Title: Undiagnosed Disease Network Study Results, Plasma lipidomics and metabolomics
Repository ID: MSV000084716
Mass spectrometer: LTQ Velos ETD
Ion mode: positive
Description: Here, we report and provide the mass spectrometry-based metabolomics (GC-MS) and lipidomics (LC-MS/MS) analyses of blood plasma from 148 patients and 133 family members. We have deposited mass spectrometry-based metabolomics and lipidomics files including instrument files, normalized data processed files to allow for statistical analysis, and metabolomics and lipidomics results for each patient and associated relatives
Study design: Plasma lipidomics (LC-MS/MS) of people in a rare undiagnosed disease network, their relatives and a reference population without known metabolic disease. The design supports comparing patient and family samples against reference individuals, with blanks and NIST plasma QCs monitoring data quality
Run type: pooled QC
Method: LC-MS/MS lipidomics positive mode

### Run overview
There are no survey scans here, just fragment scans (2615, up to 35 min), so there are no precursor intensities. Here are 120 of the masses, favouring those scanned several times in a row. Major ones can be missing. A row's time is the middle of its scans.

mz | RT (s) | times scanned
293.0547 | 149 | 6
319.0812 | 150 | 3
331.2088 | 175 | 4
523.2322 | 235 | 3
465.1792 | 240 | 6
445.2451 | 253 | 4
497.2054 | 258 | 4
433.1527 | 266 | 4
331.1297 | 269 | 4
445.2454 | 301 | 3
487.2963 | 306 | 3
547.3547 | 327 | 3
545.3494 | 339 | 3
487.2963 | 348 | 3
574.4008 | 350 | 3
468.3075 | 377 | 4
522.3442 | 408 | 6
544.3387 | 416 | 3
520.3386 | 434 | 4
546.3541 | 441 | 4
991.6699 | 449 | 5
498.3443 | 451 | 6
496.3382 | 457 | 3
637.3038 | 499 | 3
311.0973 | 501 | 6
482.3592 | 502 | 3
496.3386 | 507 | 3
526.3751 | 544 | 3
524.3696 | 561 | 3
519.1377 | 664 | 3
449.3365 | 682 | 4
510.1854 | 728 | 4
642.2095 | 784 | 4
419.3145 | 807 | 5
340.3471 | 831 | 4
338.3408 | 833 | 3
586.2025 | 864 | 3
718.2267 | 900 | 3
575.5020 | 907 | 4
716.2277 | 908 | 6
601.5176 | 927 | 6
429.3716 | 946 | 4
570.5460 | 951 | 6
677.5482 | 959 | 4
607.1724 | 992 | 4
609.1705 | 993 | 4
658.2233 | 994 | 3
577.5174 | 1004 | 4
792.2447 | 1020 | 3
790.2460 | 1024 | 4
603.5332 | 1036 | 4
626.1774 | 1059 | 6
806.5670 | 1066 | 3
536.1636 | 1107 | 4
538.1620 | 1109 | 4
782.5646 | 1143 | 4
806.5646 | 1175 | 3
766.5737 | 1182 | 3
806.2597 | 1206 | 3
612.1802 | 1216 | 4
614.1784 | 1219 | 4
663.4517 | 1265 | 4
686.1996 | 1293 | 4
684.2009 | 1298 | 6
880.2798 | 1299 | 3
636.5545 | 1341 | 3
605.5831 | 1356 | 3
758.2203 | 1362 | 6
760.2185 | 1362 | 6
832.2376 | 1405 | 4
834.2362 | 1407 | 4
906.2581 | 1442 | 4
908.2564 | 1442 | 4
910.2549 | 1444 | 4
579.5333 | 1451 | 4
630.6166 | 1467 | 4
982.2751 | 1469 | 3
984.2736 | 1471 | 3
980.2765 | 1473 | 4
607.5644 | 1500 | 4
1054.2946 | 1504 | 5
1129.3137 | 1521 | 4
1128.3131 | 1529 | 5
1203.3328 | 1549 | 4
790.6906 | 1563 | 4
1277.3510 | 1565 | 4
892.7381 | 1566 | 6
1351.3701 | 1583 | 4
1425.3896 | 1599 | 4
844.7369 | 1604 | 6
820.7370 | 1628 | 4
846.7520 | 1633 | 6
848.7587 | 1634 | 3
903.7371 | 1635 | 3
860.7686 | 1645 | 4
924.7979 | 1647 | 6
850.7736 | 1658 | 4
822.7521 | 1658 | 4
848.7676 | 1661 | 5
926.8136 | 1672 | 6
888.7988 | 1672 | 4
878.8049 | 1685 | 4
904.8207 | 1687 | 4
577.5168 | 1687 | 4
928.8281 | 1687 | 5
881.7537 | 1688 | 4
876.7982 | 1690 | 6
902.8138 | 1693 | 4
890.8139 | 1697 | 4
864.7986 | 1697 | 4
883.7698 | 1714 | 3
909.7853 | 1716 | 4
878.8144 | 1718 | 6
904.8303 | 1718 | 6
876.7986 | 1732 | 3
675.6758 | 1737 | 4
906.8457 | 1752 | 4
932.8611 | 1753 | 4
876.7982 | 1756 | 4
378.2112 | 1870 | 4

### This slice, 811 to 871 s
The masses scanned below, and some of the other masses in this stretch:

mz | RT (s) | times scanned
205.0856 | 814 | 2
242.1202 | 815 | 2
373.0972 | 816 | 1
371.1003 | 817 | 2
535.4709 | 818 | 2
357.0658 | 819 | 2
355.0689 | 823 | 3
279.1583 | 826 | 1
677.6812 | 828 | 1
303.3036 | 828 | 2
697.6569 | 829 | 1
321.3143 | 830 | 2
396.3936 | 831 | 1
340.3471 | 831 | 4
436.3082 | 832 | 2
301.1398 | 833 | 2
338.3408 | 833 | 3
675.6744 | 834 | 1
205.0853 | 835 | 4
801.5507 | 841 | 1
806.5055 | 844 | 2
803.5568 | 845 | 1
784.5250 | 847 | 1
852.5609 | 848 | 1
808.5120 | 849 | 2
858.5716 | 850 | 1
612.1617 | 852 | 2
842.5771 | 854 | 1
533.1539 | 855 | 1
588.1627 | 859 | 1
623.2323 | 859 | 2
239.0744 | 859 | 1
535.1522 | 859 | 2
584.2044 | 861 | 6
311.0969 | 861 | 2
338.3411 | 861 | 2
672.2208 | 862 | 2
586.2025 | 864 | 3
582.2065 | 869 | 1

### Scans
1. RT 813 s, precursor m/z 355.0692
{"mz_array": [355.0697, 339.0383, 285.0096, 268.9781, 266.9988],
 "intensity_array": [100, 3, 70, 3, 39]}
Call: Likely siloxane background ion.

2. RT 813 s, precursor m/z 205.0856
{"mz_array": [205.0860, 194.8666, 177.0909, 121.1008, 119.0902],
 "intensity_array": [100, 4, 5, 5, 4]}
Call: Ion C12H13O3+, likely [M+H]+ of C12H12O3; structure open.
Peak formulas, by exact mass: 121.1008: C9H13+ | 177.0909: C11H13O2+ | 205.0860: precursor
Ranked candidates for C12H12O3 [M+H]+: 2,4,6-trimethylbenzene-1,3,5-tricarbaldehyde, Cc1c(C=O)c(C)c(C=O)c(C)c1C=O: 0.36 | 3,5,6-trimethylbenzene-1,2,4-tricarbaldehyde, Cc1c(C)c(C=O)c(C=O)c(C)c1C=O: 0.18 | 4-methoxy-6,7-dimethyl-1-benzofuran-5-carbaldehyde, COc1c(C=O)c(C)c(C)c2occc12: 0.10 | something else: 0.36

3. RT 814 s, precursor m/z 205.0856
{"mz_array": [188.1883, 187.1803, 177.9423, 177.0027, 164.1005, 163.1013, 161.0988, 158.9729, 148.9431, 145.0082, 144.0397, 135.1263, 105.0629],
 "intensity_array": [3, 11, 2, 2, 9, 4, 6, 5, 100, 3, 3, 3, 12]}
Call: Composition C12H13O3+; not identified further. A better scan would help confirm this. Much of the strong signal is not assigned to this ion.

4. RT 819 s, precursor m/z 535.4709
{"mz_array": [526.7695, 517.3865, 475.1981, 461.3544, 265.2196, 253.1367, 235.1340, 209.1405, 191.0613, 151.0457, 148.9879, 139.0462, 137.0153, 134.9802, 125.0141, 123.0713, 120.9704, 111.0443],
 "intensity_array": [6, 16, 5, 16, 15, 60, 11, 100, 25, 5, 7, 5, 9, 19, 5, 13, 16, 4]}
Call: Composition C34H63O4+; not identified further. A better scan would help confirm this. Much of the strong signal is not assigned to this ion.

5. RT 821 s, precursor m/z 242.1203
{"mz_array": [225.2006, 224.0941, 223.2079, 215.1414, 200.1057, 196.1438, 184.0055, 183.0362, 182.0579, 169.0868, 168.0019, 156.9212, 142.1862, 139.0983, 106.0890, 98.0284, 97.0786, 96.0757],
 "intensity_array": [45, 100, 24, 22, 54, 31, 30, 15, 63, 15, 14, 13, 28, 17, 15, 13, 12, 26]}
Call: Best ion formula, uncertain: C12H20NO2S+. A better scan would help confirm this. Much of the strong signal is not assigned to this ion.

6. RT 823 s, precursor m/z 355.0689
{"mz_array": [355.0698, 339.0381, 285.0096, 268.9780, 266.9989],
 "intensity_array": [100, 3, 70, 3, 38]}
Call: Likely siloxane background ion.

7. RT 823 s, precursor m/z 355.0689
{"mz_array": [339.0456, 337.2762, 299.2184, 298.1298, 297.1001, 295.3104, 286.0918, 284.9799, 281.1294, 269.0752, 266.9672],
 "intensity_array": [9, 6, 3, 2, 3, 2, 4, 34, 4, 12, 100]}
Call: Likely siloxane background ion. A better scan would help confirm this.

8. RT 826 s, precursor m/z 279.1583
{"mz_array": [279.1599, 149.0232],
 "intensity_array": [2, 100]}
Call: [M+H]+ of C16H22O4; a weak lead is Dibutyl phthalate, CCCCOC(=O)c1ccccc1C(=O)OCCCC or something close to it. Likely class: Benzene and substituted derivatives.
Peak formulas, by exact mass: 149.0232: C8H5O3+ | 279.1599: precursor

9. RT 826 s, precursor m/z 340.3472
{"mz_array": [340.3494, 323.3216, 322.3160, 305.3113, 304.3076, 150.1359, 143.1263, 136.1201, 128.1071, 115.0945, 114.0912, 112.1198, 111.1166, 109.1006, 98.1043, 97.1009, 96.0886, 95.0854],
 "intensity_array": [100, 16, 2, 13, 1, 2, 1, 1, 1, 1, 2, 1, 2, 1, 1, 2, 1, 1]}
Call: Best ion formula, uncertain: C22H44NO+. The selected precursor is its M+2 isotope peak.

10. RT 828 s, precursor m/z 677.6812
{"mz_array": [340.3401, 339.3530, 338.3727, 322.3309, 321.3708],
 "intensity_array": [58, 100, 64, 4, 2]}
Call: Best ion formula, uncertain: C44H87N2O2+. The selected precursor is its M+2 isotope peak.

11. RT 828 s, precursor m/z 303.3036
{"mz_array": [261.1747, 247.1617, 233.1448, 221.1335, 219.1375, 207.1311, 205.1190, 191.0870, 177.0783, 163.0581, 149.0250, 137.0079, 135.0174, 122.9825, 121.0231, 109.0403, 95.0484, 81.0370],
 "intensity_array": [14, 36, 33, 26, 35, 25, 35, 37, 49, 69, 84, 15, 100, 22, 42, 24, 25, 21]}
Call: Composition C22H39+; not identified further. A better scan would help confirm this. Much of the strong signal is not assigned to this ion.

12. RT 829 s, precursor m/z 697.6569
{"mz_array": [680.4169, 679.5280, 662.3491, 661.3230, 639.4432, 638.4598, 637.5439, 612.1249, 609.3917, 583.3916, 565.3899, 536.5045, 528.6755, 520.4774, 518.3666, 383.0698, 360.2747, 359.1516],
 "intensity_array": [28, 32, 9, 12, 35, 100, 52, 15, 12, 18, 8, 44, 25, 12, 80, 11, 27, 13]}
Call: Best ion formula, uncertain: C44H86N2NaO2+. Another ion of the same compound would help confirm this. Much of the strong signal is not assigned to this ion.

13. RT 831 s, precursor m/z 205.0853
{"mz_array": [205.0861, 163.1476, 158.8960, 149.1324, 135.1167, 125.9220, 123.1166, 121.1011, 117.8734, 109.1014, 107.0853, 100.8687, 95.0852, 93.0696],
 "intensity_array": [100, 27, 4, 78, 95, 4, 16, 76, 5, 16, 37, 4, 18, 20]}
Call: Composition C12H13O3+; not identified further.

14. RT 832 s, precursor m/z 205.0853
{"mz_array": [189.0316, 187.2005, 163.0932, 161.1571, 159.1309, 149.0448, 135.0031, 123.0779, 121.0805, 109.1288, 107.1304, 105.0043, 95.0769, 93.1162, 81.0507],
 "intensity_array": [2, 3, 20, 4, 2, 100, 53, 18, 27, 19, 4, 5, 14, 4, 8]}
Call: Composition C12H13O3+; not identified further. A better scan would help confirm this. Much of the strong signal is not assigned to this ion.

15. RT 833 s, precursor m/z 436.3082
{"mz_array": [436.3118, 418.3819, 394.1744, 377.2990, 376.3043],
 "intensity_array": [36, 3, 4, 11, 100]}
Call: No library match. Ranked ion formulas (unconfirmed): C22H46NO5S+ 0.22.

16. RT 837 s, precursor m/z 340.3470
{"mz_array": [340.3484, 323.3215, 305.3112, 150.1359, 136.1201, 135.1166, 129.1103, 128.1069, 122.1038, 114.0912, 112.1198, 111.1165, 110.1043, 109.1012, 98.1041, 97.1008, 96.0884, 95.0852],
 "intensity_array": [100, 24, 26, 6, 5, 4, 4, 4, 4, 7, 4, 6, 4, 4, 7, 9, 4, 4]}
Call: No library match. Formula: undetermined. Precursor loses NH3 to 323.3215, H2O + NH3 to 305.3112. Small ions: 135.1166 C10H15+, 128.1069 C7H14NO+, 114.0912 C6H12NO+, 111.1165 C8H15+, 109.1012 C8H13+, 97.1008 C7H13+, 95.0852 C7H11+.

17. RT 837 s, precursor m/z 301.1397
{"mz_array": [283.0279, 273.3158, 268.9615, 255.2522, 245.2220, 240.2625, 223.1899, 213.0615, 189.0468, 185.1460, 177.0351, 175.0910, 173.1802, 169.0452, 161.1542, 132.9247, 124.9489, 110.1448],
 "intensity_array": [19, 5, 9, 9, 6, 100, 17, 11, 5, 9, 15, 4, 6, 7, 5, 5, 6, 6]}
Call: Composition C16H22NaO4+; not identified further. Another ion of the same compound would help confirm this.

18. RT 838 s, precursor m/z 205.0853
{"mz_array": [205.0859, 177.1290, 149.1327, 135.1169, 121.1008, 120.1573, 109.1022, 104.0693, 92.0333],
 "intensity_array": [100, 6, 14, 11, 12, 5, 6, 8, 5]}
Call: Composition C12H13O3+; not identified further. A better scan would help confirm this.

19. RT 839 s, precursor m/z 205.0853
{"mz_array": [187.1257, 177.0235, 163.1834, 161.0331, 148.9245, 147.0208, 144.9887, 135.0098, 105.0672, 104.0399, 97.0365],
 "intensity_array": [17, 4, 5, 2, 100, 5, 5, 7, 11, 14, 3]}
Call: Best ion formula, uncertain: C12H13O3+. A better scan would help confirm this. Much of the strong signal is not assigned to this ion.

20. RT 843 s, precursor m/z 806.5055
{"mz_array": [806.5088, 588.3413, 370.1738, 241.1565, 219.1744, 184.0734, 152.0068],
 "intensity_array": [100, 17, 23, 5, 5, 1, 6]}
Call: [M+Na]+ of C48H69N3O6; a weak lead is CC(C)Cc1cc(Cn2c(=O)n(Cc3cc(CC(C)C)c(O)c(C(C)(C)C)c3)c(=O)n(Cc3cc(CC(C)C)c(O)c(C(C)(C)C)c3)c2=O)cc(C(C)(C)C)c1O or something close to it.
Peak formulas, by exact mass: 152.0068: C3H3N3NaO3+ | 219.1744: C15H23O+ | 241.1565: C15H22NaO+ | 370.1738: C18H25N3NaO4+ | 806.5088: precursor

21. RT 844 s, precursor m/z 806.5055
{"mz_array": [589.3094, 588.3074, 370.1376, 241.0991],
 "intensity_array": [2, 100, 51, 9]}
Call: Ion C48H69N3NaO6+, likely [M+Na]+ of C48H69N3O6; structure open. Likely class: Benzene and substituted derivatives. A better scan would help confirm this.
Peak formulas, by exact mass: 370.1376: C17H21N3NaO5+

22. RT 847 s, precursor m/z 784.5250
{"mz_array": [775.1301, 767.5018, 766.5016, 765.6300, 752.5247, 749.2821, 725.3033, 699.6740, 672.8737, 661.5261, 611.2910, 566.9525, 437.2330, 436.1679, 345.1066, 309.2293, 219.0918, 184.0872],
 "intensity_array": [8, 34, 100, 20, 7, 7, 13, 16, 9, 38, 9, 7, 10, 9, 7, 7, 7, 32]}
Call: Appears at about the same time as scan 20, and together they fit one molecule, C48H69N3O6, as [M+Na]+ there and [M+H]+ here. The ion is then C48H70N3O6+.

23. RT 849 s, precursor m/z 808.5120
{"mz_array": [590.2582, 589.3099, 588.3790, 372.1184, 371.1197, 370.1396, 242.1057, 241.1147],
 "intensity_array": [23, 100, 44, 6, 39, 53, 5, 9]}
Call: Best ion formula, uncertain: C48H69N3NaO6+. The selected precursor is its M+2 isotope peak.

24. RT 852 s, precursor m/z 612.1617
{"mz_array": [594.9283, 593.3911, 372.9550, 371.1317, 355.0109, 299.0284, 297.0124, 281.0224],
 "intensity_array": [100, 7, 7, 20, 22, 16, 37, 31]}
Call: Likely siloxane background ion. A better scan would help confirm this.

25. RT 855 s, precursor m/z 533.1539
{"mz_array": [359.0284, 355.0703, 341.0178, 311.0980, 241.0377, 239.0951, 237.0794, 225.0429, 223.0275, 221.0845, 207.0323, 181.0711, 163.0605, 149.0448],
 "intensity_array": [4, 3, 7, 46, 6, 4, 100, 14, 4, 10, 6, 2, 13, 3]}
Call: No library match. Ranked ion formulas (unconfirmed): C20H29N4O11S+ 0.20.

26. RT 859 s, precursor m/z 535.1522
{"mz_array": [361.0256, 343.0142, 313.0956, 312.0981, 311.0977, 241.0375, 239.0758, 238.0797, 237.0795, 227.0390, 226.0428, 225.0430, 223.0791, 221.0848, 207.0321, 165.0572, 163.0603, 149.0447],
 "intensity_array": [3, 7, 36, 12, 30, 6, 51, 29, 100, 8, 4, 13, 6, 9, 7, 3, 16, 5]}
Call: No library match. Ranked ion formulas (unconfirmed): C28H27N2O7S+ 0.26.

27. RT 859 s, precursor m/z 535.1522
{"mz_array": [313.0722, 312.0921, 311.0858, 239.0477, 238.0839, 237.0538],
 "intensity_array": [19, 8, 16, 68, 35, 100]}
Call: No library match. Ranked ion formulas (unconfirmed): C28H27N2O7S+ 0.27.

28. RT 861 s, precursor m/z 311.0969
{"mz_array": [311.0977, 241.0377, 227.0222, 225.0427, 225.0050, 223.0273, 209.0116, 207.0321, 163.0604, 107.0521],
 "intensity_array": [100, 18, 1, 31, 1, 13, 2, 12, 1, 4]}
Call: Likely siloxane background ion.

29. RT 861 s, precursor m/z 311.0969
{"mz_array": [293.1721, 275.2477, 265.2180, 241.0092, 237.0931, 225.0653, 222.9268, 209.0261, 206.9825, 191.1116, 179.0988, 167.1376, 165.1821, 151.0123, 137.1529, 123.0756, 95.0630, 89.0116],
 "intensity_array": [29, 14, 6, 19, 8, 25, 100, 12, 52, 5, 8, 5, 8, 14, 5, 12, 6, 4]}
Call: Likely siloxane background ion. A better scan would help confirm this.

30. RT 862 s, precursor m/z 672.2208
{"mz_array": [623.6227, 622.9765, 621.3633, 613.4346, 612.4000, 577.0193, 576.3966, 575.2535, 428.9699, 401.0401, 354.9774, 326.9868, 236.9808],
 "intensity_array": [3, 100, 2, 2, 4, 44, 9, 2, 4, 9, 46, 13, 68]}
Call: Likely siloxane background ion. A better scan would help confirm this.

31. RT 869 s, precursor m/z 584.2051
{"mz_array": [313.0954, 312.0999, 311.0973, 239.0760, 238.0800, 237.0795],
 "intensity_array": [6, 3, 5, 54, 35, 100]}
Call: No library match. Ranked ion formulas (unconfirmed): C29H34N3O8S+ 0.11.

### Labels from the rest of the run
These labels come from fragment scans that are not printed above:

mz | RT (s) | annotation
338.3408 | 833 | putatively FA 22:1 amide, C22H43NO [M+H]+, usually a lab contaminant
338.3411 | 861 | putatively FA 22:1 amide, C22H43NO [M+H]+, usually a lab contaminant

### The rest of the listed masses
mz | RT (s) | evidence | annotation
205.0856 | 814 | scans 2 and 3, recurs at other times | probably C12H12O3 [M+H]+ (perhaps background, or a peak's tail)
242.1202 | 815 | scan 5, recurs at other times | tentatively C12H20NO2S+ (the spectrum may be mixed) (perhaps background, or a peak's tail)
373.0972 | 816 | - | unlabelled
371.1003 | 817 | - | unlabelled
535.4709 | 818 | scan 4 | probably C34H63O4+ (the spectrum may be mixed)
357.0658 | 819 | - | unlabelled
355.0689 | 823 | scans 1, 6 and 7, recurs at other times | probably a siloxane background ion (perhaps background, or a peak's tail)
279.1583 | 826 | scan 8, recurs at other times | tentatively Dibutyl phthalate or an isomer, C16H22O4 [M+H]+, usually a lab contaminant (perhaps background, or a peak's tail)
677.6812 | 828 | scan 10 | perhaps an isotope peak of C44H87N2O2+
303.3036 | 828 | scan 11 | probably C22H39+ (the spectrum may be mixed)
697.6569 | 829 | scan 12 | tentatively C44H86N2NaO2+ (the spectrum may be mixed)
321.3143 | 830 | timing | probably [M+H-NH3]+ of the molecule that gives 338.3408 (putatively FA 22:1 amide), usually a lab contaminant
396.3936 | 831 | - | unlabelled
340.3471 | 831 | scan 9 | perhaps an isotope peak of C22H44NO+
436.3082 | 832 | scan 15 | unlabelled
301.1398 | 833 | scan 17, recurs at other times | probably C16H22NaO4+ (perhaps background, or a peak's tail)
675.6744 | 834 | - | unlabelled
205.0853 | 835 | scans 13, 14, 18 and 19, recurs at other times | probably C12H13O3+ (perhaps background, or a peak's tail)
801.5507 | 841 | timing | probably [M+NH4]+ of the molecule that gives 806.5055 (C48H69N3O6), usually a lab contaminant
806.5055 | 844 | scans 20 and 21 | tentatively CC(C)Cc1cc(Cn2c(=O)n(Cc3cc(CC(C)C)c(O)c(C(C)(C)C)c3)c(=O)n(Cc3cc(CC(C)C)c(O)c(C(C)(C)C)c3)c2=O)cc(C(C)(C)C)c1O or an isomer, C48H69N3O6 [M+Na]+, usually a lab contaminant
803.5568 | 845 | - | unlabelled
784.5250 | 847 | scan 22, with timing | probably [M+H]+ of the molecule that gives 806.5055 (C48H69N3O6), usually a lab contaminant
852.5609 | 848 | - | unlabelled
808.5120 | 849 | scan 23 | perhaps an isotope peak of C48H69N3NaO6+
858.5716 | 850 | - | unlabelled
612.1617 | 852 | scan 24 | probably a siloxane background ion
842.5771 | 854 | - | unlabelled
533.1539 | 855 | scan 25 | unlabelled
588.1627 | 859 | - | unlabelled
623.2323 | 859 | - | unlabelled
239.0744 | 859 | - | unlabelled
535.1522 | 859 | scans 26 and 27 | unlabelled
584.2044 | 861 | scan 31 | unlabelled
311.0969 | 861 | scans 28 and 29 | probably a siloxane background ion
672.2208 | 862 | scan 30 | probably a siloxane background ion
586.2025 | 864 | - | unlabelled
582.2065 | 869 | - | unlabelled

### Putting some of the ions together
- At 833 s, 2 masses probably come from one molecule, putatively FA 22:1 amide (C22H43NO), usually a lab contaminant: 338.3408 [M+H]+ and 321.3143 [M+H-NH3]+.
- At 844 s, 3 masses probably come from one molecule, tentatively CC(C)Cc1cc(Cn2c(=O)n(Cc3cc(CC(C)C)c(O)c(C(C)(C)C)c3)c(=O)n(Cc3cc(CC(C)C)c(O)c(C(C)(C)C)c3)c2=O)cc(C(C)(C)C)c1O or an isomer (C48H69N3O6), usually a lab contaminant: 806.5055 [M+Na]+, 784.5250 [M+H]+ and 801.5507 [M+NH4]+.